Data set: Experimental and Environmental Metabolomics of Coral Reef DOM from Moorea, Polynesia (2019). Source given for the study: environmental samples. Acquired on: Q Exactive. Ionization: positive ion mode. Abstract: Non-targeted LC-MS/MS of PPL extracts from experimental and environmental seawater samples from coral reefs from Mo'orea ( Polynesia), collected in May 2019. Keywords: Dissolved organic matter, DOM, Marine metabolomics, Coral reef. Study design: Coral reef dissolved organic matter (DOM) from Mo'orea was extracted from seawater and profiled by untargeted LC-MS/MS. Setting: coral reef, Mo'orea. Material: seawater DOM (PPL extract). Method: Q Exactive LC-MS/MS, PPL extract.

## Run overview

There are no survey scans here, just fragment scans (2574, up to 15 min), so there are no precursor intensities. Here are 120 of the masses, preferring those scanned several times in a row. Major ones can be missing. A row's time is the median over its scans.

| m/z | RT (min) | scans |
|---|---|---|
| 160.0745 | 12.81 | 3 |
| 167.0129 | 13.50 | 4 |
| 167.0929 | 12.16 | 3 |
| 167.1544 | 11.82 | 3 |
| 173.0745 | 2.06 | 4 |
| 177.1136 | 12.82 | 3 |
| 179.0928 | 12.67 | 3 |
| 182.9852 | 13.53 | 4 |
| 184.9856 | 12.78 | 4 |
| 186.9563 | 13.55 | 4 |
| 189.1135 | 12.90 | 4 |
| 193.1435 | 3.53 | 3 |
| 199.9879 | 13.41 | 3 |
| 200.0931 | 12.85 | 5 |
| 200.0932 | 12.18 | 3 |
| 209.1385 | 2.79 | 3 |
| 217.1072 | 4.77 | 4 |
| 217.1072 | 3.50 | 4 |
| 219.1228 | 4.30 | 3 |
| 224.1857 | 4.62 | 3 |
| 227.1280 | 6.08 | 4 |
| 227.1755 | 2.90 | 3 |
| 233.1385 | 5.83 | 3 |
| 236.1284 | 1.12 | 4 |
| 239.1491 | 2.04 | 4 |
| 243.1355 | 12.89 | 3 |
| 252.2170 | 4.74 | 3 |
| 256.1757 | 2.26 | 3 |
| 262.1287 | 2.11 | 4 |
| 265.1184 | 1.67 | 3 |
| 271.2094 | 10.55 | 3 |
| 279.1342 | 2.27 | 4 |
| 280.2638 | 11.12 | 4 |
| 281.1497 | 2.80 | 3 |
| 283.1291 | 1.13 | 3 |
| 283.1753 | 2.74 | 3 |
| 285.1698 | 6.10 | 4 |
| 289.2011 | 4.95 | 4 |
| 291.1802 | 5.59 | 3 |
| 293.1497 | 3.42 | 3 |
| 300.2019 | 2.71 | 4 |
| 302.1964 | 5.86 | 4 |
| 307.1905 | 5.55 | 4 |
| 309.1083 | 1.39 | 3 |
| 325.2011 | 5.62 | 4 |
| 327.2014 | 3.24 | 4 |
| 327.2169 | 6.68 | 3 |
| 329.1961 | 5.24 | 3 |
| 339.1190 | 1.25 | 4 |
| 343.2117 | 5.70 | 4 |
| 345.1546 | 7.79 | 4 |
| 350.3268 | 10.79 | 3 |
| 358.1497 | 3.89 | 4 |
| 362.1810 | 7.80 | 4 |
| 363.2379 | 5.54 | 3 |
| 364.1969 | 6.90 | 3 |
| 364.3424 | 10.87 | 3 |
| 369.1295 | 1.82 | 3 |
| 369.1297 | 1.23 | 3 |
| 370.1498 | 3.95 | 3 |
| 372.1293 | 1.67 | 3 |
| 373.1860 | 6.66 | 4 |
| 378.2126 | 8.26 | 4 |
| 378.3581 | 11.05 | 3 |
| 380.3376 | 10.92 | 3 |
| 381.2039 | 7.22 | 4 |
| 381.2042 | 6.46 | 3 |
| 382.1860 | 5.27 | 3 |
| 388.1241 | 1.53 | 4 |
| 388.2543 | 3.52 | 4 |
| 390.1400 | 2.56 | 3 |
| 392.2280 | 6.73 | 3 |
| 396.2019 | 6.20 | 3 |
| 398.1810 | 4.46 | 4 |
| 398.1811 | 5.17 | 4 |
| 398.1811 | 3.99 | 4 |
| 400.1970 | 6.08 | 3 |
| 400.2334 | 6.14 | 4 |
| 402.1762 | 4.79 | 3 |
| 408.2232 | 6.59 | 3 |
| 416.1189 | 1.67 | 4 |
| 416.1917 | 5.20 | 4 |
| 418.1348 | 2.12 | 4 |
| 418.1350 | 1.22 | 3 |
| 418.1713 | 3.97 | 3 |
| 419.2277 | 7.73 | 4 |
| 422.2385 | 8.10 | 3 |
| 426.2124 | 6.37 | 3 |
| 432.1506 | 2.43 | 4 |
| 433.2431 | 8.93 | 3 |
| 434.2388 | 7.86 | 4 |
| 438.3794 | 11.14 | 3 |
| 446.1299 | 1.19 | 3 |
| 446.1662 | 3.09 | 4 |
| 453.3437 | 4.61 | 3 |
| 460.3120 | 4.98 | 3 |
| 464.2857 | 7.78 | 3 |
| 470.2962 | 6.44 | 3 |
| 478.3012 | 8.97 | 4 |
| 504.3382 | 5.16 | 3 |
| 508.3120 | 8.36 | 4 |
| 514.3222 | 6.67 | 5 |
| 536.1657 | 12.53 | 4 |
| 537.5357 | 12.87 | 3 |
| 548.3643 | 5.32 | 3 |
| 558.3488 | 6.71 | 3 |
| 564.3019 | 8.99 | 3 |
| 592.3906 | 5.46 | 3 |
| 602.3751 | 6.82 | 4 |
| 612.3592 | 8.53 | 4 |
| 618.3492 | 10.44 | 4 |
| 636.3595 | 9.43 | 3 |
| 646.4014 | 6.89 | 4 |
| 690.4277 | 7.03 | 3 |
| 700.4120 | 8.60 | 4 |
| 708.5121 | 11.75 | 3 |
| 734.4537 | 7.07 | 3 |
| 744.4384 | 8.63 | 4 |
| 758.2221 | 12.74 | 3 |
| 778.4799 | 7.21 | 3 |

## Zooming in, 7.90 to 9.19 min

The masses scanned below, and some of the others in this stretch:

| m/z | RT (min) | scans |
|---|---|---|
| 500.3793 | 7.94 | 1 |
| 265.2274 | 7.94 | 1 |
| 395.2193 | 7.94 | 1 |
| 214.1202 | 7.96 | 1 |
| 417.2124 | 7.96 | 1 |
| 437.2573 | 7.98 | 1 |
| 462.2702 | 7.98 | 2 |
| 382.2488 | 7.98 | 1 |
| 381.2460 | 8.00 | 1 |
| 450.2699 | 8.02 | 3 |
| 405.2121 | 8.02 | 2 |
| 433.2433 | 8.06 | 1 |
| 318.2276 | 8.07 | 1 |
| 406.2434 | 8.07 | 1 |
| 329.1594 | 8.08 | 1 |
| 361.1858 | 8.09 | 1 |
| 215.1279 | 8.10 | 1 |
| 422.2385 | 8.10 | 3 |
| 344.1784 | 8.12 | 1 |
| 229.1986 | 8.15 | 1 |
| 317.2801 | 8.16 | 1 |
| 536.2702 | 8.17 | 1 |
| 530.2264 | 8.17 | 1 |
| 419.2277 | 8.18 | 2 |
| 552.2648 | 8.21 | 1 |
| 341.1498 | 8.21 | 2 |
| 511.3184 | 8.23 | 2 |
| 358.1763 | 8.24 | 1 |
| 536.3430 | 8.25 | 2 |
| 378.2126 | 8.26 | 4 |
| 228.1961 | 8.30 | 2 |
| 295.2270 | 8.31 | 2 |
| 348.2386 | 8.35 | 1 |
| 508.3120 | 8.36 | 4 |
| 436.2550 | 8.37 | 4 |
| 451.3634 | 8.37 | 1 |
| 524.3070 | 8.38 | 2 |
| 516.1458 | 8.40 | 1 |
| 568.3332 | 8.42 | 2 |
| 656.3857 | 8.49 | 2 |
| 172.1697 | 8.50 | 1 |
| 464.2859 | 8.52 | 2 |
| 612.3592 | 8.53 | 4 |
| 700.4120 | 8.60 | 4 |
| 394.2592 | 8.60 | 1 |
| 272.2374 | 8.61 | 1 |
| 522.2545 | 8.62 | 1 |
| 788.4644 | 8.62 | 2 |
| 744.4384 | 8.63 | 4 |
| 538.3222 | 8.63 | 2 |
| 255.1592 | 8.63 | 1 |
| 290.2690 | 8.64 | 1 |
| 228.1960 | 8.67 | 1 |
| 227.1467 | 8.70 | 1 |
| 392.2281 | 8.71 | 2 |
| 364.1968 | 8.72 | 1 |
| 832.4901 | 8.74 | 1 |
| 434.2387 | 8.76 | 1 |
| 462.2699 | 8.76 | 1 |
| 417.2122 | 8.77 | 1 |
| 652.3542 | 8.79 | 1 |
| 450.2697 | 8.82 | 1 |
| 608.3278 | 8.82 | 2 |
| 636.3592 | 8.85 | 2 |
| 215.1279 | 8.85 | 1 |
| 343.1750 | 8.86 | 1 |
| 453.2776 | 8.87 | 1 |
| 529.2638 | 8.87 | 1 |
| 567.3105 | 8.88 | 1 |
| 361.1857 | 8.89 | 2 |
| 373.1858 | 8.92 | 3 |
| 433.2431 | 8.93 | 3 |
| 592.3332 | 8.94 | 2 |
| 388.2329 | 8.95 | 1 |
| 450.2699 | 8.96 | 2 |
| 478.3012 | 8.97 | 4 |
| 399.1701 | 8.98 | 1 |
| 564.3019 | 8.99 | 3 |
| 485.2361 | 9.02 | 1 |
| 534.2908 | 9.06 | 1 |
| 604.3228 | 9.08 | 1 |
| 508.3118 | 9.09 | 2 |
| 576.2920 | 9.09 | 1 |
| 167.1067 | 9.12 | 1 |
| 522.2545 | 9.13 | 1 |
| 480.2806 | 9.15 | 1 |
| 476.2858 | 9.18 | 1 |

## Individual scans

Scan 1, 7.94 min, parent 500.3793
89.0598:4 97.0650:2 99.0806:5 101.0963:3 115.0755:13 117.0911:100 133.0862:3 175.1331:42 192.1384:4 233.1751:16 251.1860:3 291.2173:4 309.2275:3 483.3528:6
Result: [M+NH4]+ of C24H50O9, probably PPG (8), CC(O)COC(C)COC(C)COC(C)COC(C)COC(C)COC(C)COC(C)CO.
Structure candidates for C24H50O9 [M+NH4]+, most likely first: PPG (8), CC(O)COC(C)COC(C)COC(C)COC(C)COC(C)COC(C)COC(C)CO 77% | OCCCOCCCOCCCOCCCOCCCOCCCOCCCOCCCO 5% | CC(O)COC(C)COC(C)COC(C)COCC(C)OCC(C)OCC(C)OCC(C)O 4% | not listed 14%
Annotated peaks: 99.0806 C6H11O+ | 115.0755 C6H11O2+ | 117.0911 C6H13O2+ | 175.1331 C9H19O3+ | 192.1384 C12H18NO+ | 233.1751 C12H25O4+ | 483.3528 C24H51O9+ (NH3 lost)

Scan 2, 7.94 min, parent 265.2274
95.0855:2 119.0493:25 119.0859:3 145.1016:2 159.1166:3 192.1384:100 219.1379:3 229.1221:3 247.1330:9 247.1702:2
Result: Best ion formula, uncertain: C16H29N2O+. The call may need more than this one scan.
Annotated peaks: 119.0493 C8H7O+ | 192.1384 C12H18NO+ (C4H11N lost)

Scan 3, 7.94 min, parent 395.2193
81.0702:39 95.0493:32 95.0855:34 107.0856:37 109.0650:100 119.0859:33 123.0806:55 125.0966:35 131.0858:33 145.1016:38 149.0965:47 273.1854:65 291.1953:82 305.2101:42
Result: Candidate ion formulas, none certain: C18H36O7P+ 0.57. If right, neutral C18H35O7P, [M+H]+. Assuming C18H36O7P+: peaks explained: 291.1953 C18H27O3+, 149.0965 C10H13O+, 145.1016 C11H13+, 131.0858 C10H11+, 125.0966 C8H13O+, 123.0806 C8H11O+, 119.0859 C9H11+, 109.0650 C7H9O+, 107.0856 C8H11+, 95.0855 C7H11+, 95.0493 C6H7O+, 81.0702 C6H9+.

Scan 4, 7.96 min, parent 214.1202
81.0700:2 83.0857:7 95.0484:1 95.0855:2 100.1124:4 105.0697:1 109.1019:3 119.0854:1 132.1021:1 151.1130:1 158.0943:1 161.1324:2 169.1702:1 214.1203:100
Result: Best ion formula, uncertain: C12H17NNaO+. A better scan would help confirm this.
Annotated peaks: 81.0700 C6H9+ | 83.0857 C6H11+ | 95.0484 C6H7O+ | 95.0855 C7H11+ | 100.1124 C6H14N+ | 105.0697 C8H9+ | 109.1019 C8H13+ | 119.0854 C9H11+ (C3H6NNaO lost) | 158.0943 C9H13NNa+ (C3H4O lost) | 161.1324 C12H17+ (NNaO lost) | 214.1203 C12H17NNaO+ (precursor)

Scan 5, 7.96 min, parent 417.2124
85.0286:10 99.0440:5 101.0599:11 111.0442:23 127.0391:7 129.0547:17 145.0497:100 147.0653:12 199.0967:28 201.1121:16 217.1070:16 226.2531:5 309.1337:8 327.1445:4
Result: Best ion formula, uncertain: C20H33O9+.
Annotated peaks: 85.0286 C4H5O2+ | 99.0440 C5H7O2+ | 101.0599 C5H9O2+ | 111.0442 C6H7O2+ | 127.0391 C6H7O3+ | 129.0547 C6H9O3+ | 145.0497 C6H9O4+ | 147.0653 C6H11O4+ | 199.0967 C10H15O4+ | 201.1121 C10H17O4+ | 217.1070 C10H17O5+ | 327.1445 C16H23O7+ (C4H10O2 lost)

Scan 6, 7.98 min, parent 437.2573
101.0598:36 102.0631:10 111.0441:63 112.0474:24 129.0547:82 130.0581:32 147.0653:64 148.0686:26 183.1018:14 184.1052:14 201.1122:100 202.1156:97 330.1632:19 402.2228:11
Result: [M+NH4]+ of C20H34O9, probably (AA-BD)2 linear, O=C(O)CCCCC(=O)OCCCCOC(=O)CCCCC(=O)OCCCCO. What was isolated is the M+1 isotope of that ion.

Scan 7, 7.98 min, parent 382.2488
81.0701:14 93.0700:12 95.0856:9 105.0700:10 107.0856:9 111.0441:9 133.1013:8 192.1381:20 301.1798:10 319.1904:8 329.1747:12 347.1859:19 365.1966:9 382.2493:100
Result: Small ions: 133.1013 C10H13+, 111.0441 C6H7O2+, 107.0856 C8H11+, 105.0700 C8H9+, 95.0856 C7H11+, 93.0700 C7H9+, 81.0701 C6H9+.

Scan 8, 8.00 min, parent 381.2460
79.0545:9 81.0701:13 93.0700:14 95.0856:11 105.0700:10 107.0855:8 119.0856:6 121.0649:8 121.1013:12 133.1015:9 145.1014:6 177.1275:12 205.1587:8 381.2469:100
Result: Candidate ion formulas, none certain: C22H37O3S+ 0.57. Assuming C22H37O3S+: assigned product ions: 205.1587 C14H21O+, 177.1275 C12H17O+, 145.1014 C11H13+, 133.1015 C10H13+, 121.1013 C9H13+, 121.0649 C8H9O+, 119.0856 C9H11+, 107.0855 C8H11+, 105.0700 C8H9+, 95.0856 C7H11+, 93.0700 C7H9+, 81.0701 C6H9+, 79.0545 C6H7+.

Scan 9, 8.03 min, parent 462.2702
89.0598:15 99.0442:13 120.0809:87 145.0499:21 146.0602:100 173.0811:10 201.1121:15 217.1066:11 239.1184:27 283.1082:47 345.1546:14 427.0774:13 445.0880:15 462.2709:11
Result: Best ion formula, uncertain: C22H40NO9+. Another ion of the same compound would help confirm this.
Annotated peaks: 89.0598 C4H9O2+ | 99.0442 C5H7O2+ | 120.0809 C8H10N+ | 145.0499 C6H9O4+ | 146.0602 C9H8NO+ | 173.0811 C8H13O4+ | 201.1121 C10H17O4+ | 217.1066 C10H17O5+ | 345.1546 C16H25O8+ | 462.2709 C22H40NO9+ (precursor)

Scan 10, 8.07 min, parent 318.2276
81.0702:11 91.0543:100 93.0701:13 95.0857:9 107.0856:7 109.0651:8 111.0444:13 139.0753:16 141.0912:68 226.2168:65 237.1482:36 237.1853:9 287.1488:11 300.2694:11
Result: Best ion formula, uncertain: C16H32NO5+.
Annotated peaks: 81.0702 C6H9+ | 91.0543 C7H7+ | 93.0701 C7H9+ | 95.0857 C7H11+ | 107.0856 C8H11+ | 109.0651 C7H9O+ | 111.0444 C6H7O2+ | 139.0753 C8H11O2+ | 141.0912 C8H13O2+ | 226.2168 C14H28NO+ (C2H4O4 lost) | 237.1482 C14H21O3+ | 237.1853 C15H25O2+

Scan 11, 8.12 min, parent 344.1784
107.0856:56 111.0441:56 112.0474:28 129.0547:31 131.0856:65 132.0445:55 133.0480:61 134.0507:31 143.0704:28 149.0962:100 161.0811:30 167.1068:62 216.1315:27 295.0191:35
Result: Best ion formula, uncertain: C17H27O7+. What was isolated is the M+1 isotope of that ion.

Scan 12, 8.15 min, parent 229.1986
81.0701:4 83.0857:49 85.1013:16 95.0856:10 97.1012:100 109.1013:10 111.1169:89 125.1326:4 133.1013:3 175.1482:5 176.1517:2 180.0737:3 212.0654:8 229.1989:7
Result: Best ion formula, uncertain: C14H29S+.
Annotated peaks: 81.0701 C6H9+ | 83.0857 C6H11+ | 85.1013 C6H13+ | 95.0856 C7H11+ | 97.1012 C7H13+ | 109.1013 C8H13+ | 111.1169 C8H15+ | 125.1326 C9H17+ | 229.1989 C14H29S+ (precursor)

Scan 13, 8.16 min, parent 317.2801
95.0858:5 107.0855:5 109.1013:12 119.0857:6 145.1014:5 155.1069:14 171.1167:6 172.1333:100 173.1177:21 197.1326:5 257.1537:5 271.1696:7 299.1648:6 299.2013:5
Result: Best ion formula, uncertain: C17H37N2O3+. Another ion of the same compound would help confirm this.
Annotated peaks: 95.0858 C7H11+ | 107.0855 C8H11+ | 109.1013 C8H13+ | 119.0857 C9H11+ | 145.1014 C11H13+ | 155.1069 C9H15O2+ | 171.1167 C13H15+ | 172.1333 C9H18NO2+ | 173.1177 C9H17O3+

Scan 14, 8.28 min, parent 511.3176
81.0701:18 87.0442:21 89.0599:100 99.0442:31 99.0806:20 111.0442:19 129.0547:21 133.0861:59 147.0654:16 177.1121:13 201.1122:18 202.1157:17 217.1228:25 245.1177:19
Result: Small ions: 147.0654 C6H11O4+, 133.0861 C6H13O3+, 129.0547 C6H9O3+, 111.0442 C6H7O2+, 99.0806 C6H11O+, 99.0442 C5H7O2+, 89.0599 C4H9O2+, 87.0442 C4H7O2+, 81.0701 C6H9+.

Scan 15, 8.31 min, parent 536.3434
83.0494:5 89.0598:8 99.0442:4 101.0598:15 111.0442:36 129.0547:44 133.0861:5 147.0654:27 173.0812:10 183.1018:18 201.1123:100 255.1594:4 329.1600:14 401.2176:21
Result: Ion C26H50NO10+, likely [M+NH4]+ of C26H46O10; structure open.
Annotated peaks: 83.0494 C5H7O+ | 89.0598 C4H9O2+ | 99.0442 C5H7O2+ | 101.0598 C5H9O2+ | 111.0442 C6H7O2+ | 129.0547 C6H9O3+ | 133.0861 C6H13O3+ | 147.0654 C6H11O4+ | 173.0812 C8H13O4+ | 183.1018 C10H15O3+ | 201.1123 C10H17O4+

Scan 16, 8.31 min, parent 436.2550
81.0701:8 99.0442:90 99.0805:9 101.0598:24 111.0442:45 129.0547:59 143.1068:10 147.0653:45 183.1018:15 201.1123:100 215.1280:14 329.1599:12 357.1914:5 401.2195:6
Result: Tentatively (AA-BD)2 linear, O=C(O)CCCCC(=O)OCCCCOC(=O)CCCCC(=O)OCCCCO (C20H34O9, [M+NH4]+).
Structure candidates for C20H34O9 [M+NH4]+, most likely first: (AA-BD)2 linear, O=C(O)CCCCC(=O)OCCCCOC(=O)CCCCC(=O)OCCCCO 60% | not listed 40%
Annotated peaks: 81.0701 C6H9+ | 99.0442 C5H7O2+ | 99.0805 C6H11O+ | 101.0598 C5H9O2+ | 111.0442 C6H7O2+ | 129.0547 C6H9O3+ | 143.1068 C8H15O2+ | 147.0653 C6H11O4+ | 183.1018 C10H15O3+ | 201.1123 C10H17O4+ | 215.1280 C11H19O4+ | 357.1914 C18H29O7+

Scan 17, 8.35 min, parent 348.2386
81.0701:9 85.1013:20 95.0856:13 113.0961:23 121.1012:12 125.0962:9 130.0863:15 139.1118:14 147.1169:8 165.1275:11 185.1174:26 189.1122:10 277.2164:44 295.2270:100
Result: Ion C17H34NO6+, likely [M+NH4]+ of C17H30O6; structure open. A better scan would help confirm this.
Annotated peaks: 81.0701 C6H9+ | 85.1013 C6H13+ | 95.0856 C7H11+ | 113.0961 C7H13O+ | 121.1012 C9H13+ | 125.0962 C8H13O+ | 139.1118 C9H15O+ | 147.1169 C11H15+ | 165.1275 C11H17O+ | 185.1174 C10H17O3+ | 189.1122 C9H17O4+

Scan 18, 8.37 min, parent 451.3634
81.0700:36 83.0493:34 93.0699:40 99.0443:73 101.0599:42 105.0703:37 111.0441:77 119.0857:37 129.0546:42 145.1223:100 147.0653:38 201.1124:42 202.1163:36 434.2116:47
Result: Best ion formula, uncertain: C24H51O7+. A better scan would help confirm this.
Annotated peaks: 81.0700 C6H9+ | 83.0493 C5H7O+ | 93.0699 C7H9+ | 99.0443 C5H7O2+ | 101.0599 C5H9O2+ | 105.0703 C8H9+ | 111.0441 C6H7O2+ | 119.0857 C9H11+ | 129.0546 C6H9O3+ | 145.1223 C8H17O2+ | 147.0653 C6H11O4+ | 201.1124 C10H17O4+

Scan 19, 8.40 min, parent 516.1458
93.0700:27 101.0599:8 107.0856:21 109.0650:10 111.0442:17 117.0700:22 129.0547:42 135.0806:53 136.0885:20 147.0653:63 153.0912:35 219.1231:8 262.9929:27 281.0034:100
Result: Candidate ion formulas, none certain: C27H27NNaO6S+ 0.18. Small ions: 153.0912 C9H13O2+, 147.0653 C6H11O4+, 135.0806 C9H11O+, 129.0547 C6H9O3+, 117.0700 C9H9+, 111.0442 C6H7O2+, 109.0650 C7H9O+, 107.0856 C8H11+, 101.0599 C5H9O2+, 93.0700 C7H9+.

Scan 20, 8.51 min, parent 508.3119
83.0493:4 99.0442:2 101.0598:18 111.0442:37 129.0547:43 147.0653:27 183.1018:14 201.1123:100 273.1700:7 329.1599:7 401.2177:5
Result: [M+NH4]+ of C24H42O10, probably O=C(CCCCC(=O)OCCCCOC(=O)CCCCC(=O)OCCCCO)OCCCCO.
Structure candidates for C24H42O10 [M+NH4]+, most likely first: O=C(CCCCC(=O)OCCCCOC(=O)CCCCC(=O)OCCCCO)OCCCCO 78% | not listed 22%
Annotated peaks: 101.0598 C5H9O2+ | 111.0442 C6H7O2+ | 129.0547 C6H9O3+ | 147.0653 C6H11O4+ | 183.1018 C10H15O3+ | 201.1123 C10H17O4+ (*C(=O)CCCCC(=O)OCCCCO) | 273.1700 C14H25O5+ (*CCCCOC(=O)CCCCC(=O)OCCCCO)

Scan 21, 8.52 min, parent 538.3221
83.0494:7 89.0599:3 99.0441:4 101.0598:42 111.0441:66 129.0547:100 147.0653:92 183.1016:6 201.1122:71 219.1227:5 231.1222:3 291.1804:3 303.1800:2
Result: Ion C25H48NO11+, likely [M+NH4]+ of C25H44O11; structure open.
Annotated peaks: 83.0494 C5H7O+ | 99.0441 C5H7O2+ | 101.0598 C5H9O2+ | 111.0441 C6H7O2+ | 129.0547 C6H9O3+ | 147.0653 C6H11O4+ | 183.1016 C10H15O3+ | 201.1122 C10H17O4+ | 219.1227 C10H19O5+

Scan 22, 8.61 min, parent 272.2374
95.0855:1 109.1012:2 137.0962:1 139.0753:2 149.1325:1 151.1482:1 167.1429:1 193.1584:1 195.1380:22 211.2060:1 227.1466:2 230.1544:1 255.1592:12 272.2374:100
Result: Small ions: 151.1482 C11H19+, 149.1325 C11H17+, 109.1012 C8H13+.

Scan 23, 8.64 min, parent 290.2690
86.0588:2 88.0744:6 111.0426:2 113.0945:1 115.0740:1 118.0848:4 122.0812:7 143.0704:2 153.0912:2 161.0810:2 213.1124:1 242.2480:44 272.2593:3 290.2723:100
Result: Candidate ion formulas, none certain: C16H36NO3+ 0.87. Assuming C16H36NO3+: assigned ions: 272.2593 C16H34NO2+, 242.2480 C15H32NO+, 122.0812 C4H12NO3+.

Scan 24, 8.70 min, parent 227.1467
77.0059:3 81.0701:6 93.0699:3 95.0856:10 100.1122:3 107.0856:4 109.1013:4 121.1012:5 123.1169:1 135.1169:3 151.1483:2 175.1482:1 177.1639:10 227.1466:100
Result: Ion C13H23OS+, likely [M+H]+ of C13H22OS; structure open.
Annotated peaks: 77.0059 C2H5OS+ | 81.0701 C6H9+ | 93.0699 C7H9+ | 95.0856 C7H11+ | 107.0856 C8H11+ | 109.1013 C8H13+ | 121.1012 C9H13+ | 123.1169 C9H15+ | 135.1169 C10H15+ (C3H8OS lost) | 151.1483 C11H19+ (C2H4OS lost) | 175.1482 C13H19+ | 177.1639 C13H21+ (H2OS lost) | 227.1466 C13H23OS+ (precursor)

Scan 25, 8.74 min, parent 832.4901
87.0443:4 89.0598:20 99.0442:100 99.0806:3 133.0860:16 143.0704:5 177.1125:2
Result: Ion C38H74NO18+, likely [M+NH4]+ of C38H70O18; structure open.
Annotated peaks: 89.0598 C4H9O2+ | 99.0442 C5H7O2+ | 133.0860 C6H13O3+ | 143.0704 C7H11O3+

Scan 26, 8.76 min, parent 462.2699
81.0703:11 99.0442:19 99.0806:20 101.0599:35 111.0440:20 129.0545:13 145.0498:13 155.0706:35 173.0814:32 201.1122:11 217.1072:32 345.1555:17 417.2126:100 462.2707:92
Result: Ion C22H40NO9+, likely [M+NH4]+ of C22H36O9; structure open. A better scan would help confirm this.
Annotated peaks: 81.0703 C6H9+ | 99.0442 C5H7O2+ | 99.0806 C6H11O+ | 101.0599 C5H9O2+ | 111.0440 C6H7O2+ | 129.0545 C6H9O3+ | 145.0498 C6H9O4+ | 155.0706 C8H11O3+ | 173.0814 C8H13O4+ | 201.1122 C10H17O4+ | 217.1072 C10H17O5+ | 345.1555 C16H25O8+ | 417.2126 C20H33O9+ (C2H7N lost) | 462.2707 C22H40NO9+ (precursor)

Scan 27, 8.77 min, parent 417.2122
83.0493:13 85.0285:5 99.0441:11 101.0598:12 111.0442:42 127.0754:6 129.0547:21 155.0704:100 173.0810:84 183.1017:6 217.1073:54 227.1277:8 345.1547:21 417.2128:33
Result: Ion C20H33O9+, likely [M+H]+ of C20H32O9; structure open.
Structure candidates for C20H32O9 [M+H]+, most likely first: O=C1CCCCC(=O)OCCOCCOC(=O)CCCCC(=O)OCCCCO1 (in silico) 12% | CC1CCOC(=O)CCCCC(=O)OCCOCCOC(=O)CCCCC(=O)O1 (in silico) 3% | not listed 85%
Annotated peaks: 83.0493 C5H7O+ | 85.0285 C4H5O2+ | 99.0441 C5H7O2+ | 101.0598 C5H9O2+ | 111.0442 C6H7O2+ | 127.0754 C7H11O2+ | 129.0547 C6H9O3+ | 155.0704 C8H11O3+ | 173.0810 C8H13O4+ | 183.1017 C10H15O3+ | 217.1073 C10H17O5+ | 227.1277 C12H19O4+ | 345.1547 C16H25O8+ (C4H8O lost) | 417.2128 C20H33O9+ (precursor)

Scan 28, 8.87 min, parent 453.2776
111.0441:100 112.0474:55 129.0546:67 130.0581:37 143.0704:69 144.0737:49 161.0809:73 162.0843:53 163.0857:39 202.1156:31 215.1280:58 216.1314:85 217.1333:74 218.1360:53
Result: Small ions: 161.0809 C7H13O4+, 143.0704 C7H11O3+, 129.0546 C6H9O3+, 111.0441 C6H7O2+.

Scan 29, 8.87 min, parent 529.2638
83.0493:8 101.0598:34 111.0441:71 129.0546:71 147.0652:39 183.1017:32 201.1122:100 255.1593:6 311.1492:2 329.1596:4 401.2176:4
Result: Best ion formula, uncertain: C26H41O11+. Another ion of the same compound would help confirm this.
Annotated peaks: 83.0493 C5H7O+ | 101.0598 C5H9O2+ | 111.0441 C6H7O2+ | 129.0546 C6H9O3+ | 147.0652 C6H11O4+ | 183.1017 C10H15O3+ | 201.1122 C10H17O4+ | 255.1593 C14H23O4+ | 329.1596 C16H25O7+ | 401.2176 C20H33O8+

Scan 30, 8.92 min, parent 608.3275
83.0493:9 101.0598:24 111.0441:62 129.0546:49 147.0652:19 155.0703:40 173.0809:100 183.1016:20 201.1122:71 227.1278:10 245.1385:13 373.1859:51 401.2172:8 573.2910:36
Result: Ion C28H50NO13+, likely [M+NH4]+ of C28H46O13; structure open. Class: Carboxylic acids and derivatives.
Structure candidates for C28H46O13 [M+NH4]+, most likely first: O=C(O)CCCCC(=O)OCCCCOC(=O)CCCCC(=O)OCCCCOC(=O)CCCCC(=O)OCCO (in silico) 19% | not listed 81%
Annotated peaks: 83.0493 C5H7O+ | 101.0598 C5H9O2+ | 111.0441 C6H7O2+ | 129.0546 C6H9O3+ | 147.0652 C6H11O4+ | 155.0703 C8H11O3+ | 173.0809 C8H13O4+ | 183.1016 C10H15O3+ | 201.1122 C10H17O4+ | 227.1278 C12H19O4+ | 245.1385 C12H21O5+ | 373.1859 C18H29O8+ | 401.2172 C20H33O8+ | 573.2910 C28H45O12+ (H2O + NH3 lost)

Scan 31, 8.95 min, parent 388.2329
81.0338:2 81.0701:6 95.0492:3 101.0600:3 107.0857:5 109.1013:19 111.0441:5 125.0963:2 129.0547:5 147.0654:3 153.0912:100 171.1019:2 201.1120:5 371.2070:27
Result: Ion C19H34NO7+, likely [M+NH4]+ of C19H30O7; structure open.
Annotated peaks: 81.0701 C6H9+ | 107.0857 C8H11+ | 109.1013 C8H13+ | 111.0441 C6H7O2+ | 129.0547 C6H9O3+ | 153.0912 C9H13O2+ | 201.1120 C10H17O4+ | 371.2070 C19H31O7+ (NH3 lost)

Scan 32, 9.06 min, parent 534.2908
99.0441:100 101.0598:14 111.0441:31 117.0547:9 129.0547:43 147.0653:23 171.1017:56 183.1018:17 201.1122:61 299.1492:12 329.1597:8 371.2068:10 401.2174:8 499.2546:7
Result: Ion C25H44NO11+, likely [M+NH4]+ of C25H40O11; structure open.
Annotated peaks: 99.0441 C5H7O2+ | 101.0598 C5H9O2+ | 111.0441 C6H7O2+ | 117.0547 C5H9O3+ | 129.0547 C6H9O3+ | 147.0653 C6H11O4+ | 171.1017 C9H15O3+ | 183.1018 C10H15O3+ | 201.1122 C10H17O4+ | 299.1492 C15H23O6+ | 329.1597 C16H25O7+ | 371.2068 C19H31O7+ | 401.2174 C20H33O8+ | 499.2546 C25H39O10+ (H2O + NH3 lost)

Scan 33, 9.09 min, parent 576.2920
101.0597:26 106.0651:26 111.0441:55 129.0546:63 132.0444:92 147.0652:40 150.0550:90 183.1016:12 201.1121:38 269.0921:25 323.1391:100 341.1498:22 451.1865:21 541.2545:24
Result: Ion C29H42N3O9+, likely [M+NH4]+ of C29H38N2O9; structure open.
Annotated peaks: 101.0597 C5H9O2+ | 106.0651 C7H8N+ | 111.0441 C6H7O2+ | 129.0546 C6H9O3+ | 132.0444 C8H6NO+ | 147.0652 C6H11O4+ | 150.0550 C8H8NO2+ | 183.1016 C10H15O3+ | 201.1121 C10H17O4+ | 269.0921 C15H13N2O3+ | 323.1391 C19H19N2O3+ | 341.1498 C19H21N2O4+ | 541.2545 C29H37N2O8+ (H2O + NH3 lost)

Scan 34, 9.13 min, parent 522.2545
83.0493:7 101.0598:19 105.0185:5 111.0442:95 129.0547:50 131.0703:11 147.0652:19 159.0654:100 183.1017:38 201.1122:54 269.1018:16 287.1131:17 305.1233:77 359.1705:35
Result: Ion C23H40NO12+, likely [M+NH4]+ of C23H36O12; structure open.
Annotated peaks: 83.0493 C5H7O+ | 101.0598 C5H9O2+ | 105.0185 C3H5O4+ | 111.0442 C6H7O2+ | 129.0547 C6H9O3+ | 131.0703 C6H11O3+ | 147.0652 C6H11O4+ | 159.0654 C7H11O4+ | 183.1017 C10H15O3+ | 201.1122 C10H17O4+ | 269.1018 C13H17O6+ | 287.1131 C13H19O7+ | 305.1233 C13H21O8+ | 359.1705 C17H27O8+

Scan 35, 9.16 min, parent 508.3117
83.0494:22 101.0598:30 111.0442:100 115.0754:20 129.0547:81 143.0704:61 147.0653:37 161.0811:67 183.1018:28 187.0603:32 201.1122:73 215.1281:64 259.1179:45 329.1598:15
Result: Ion C24H46NO10+, likely [M+NH4]+ of C24H42O10; structure open.
Annotated peaks: 83.0494 C5H7O+ | 101.0598 C5H9O2+ | 111.0442 C6H7O2+ | 115.0754 C6H11O2+ | 129.0547 C6H9O3+ | 143.0704 C7H11O3+ | 147.0653 C6H11O4+ | 161.0811 C7H13O4+ | 183.1018 C10H15O3+ | 187.0603 C8H11O5+ | 201.1122 C10H17O4+ | 215.1281 C11H19O4+ | 259.1179 C12H19O6+

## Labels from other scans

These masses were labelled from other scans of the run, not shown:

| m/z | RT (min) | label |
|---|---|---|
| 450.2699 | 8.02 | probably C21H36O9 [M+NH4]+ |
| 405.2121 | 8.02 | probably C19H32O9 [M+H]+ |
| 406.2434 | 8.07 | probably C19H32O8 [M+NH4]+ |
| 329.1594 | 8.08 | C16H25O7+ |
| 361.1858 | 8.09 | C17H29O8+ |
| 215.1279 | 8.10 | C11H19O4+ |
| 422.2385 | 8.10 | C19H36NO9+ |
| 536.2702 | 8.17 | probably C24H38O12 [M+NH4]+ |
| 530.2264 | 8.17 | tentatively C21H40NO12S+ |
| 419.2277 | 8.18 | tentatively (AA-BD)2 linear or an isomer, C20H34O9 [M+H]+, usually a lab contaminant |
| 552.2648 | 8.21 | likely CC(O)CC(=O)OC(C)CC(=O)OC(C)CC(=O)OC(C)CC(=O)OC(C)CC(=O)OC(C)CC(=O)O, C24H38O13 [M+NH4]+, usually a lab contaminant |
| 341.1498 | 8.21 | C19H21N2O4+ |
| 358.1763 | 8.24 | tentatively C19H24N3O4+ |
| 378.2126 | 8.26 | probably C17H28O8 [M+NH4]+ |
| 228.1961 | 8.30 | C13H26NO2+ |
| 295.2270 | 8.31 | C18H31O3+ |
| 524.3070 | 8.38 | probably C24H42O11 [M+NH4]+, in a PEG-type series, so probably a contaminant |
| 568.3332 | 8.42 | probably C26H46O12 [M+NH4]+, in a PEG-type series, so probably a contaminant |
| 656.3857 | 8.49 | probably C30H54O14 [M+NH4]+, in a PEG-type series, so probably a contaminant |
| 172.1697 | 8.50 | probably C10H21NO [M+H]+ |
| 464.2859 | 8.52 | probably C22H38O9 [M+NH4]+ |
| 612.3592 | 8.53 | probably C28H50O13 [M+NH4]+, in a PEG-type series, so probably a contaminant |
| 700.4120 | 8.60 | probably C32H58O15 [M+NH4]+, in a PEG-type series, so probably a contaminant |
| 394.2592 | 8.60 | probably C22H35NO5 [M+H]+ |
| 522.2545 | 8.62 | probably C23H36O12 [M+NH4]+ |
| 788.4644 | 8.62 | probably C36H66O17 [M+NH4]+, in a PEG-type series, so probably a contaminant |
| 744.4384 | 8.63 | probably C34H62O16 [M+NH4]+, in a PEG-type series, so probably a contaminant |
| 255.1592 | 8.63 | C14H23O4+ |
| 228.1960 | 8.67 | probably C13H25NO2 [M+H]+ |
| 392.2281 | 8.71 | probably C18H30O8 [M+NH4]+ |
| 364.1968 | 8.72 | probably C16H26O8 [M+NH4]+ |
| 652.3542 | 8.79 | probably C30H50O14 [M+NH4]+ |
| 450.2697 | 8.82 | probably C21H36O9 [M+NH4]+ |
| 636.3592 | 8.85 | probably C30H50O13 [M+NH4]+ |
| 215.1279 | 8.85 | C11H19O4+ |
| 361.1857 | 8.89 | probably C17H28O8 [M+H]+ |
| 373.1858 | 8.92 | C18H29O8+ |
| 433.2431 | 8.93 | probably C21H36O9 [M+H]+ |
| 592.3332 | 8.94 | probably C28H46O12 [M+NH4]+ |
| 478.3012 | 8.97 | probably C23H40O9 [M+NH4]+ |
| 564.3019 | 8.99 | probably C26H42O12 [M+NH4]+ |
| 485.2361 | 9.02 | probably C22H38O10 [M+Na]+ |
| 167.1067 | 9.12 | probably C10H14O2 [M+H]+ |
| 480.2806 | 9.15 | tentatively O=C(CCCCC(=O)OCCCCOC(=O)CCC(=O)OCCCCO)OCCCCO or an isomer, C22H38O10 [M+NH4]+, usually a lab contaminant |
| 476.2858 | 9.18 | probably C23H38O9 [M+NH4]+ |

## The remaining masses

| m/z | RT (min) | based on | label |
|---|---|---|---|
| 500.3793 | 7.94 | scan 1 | likely PPG (8), C24H50O9 [M+NH4]+, usually a lab contaminant |
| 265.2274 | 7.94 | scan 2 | tentatively C16H29N2O+ |
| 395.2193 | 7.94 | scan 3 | unassigned |
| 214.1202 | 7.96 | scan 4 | tentatively C12H17NNaO+ |
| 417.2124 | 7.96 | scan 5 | tentatively C20H33O9+ |
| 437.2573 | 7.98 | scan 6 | perhaps an isotope peak of C20H38NO9+ |
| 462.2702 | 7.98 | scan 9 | tentatively C22H40NO9+ |
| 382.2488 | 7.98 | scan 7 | unassigned |
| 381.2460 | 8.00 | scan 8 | unassigned |
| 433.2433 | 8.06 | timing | probably [M+H]+ of the molecule that gives 450.2699 (C21H36O9) |
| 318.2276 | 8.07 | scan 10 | tentatively C16H32NO5+ |
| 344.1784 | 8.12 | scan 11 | perhaps an isotope peak of C17H27O7+ |
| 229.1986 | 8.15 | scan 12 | tentatively C14H29S+ |
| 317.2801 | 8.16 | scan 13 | tentatively C17H37N2O3+ |
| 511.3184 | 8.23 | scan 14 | unassigned |
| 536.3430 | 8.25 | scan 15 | probably C26H46O10 [M+NH4]+ |
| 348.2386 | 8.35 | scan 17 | probably C17H30O6 [M+NH4]+ |
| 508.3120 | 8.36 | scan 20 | likely O=C(CCCCC(=O)OCCCCOC(=O)CCCCC(=O)OCCCCO)OCCCCO, C24H42O10 [M+NH4]+, usually a lab contaminant |
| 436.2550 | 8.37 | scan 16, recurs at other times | tentatively (AA-BD)2 linear, C20H34O9 [M+NH4]+, usually a lab contaminant (perhaps background, or a peak's tail) |
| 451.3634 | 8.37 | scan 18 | tentatively C24H51O7+ |
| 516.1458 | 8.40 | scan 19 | unassigned |
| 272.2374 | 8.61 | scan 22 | unassigned |
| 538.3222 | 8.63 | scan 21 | probably C25H44O11 [M+NH4]+ |
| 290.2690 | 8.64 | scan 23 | unassigned |
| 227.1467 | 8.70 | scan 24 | probably C13H22OS [M+H]+ |
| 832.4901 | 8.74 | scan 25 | probably C38H70O18 [M+NH4]+, in a PEG-type series, so probably a contaminant |
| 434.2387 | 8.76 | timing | probably [M+NH4]+ of the molecule that gives 417.2122 (C20H32O9) |
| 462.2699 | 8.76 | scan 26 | probably C22H36O9 [M+NH4]+ |
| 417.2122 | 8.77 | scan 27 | probably C20H32O9 [M+H]+ |
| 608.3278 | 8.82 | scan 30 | probably C28H46O13 [M+NH4]+ |
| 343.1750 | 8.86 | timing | probably [M+H-H2O]+ of the molecule that gives 361.1857 (C17H28O8) |
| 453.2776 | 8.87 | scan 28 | unassigned |
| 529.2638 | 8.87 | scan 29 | tentatively C26H41O11+ |
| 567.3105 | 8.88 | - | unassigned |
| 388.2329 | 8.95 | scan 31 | probably C19H30O7 [M+NH4]+ |
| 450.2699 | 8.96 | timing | probably [M+NH4]+ of the molecule that gives 433.2431 (C21H36O9) |
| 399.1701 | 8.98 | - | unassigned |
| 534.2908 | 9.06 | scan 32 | probably C25H40O11 [M+NH4]+ |
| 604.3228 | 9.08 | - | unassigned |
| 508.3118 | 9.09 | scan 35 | probably C24H42O10 [M+NH4]+ |
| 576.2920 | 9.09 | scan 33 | probably C29H38N2O9 [M+NH4]+ |
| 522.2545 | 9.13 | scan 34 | probably C23H36O12 [M+NH4]+ |

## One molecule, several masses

- At 8.02 min, 2 masses probably come from one molecule, C21H36O9: 450.2699 [M+NH4]+ and 433.2433 [M+H]+.
- At 8.77 min, 2 masses probably come from one molecule, C20H32O9: 417.2122 [M+H]+ and 434.2387 [M+NH4]+.
- At 8.89 min, 2 masses probably come from one molecule, C17H28O8: 361.1857 [M+H]+ and 343.1750 [M+H-H2O]+.
- At 8.93 min, 2 masses probably come from one molecule, C21H36O9: 433.2431 [M+H]+ and 450.2699 [M+NH4]+.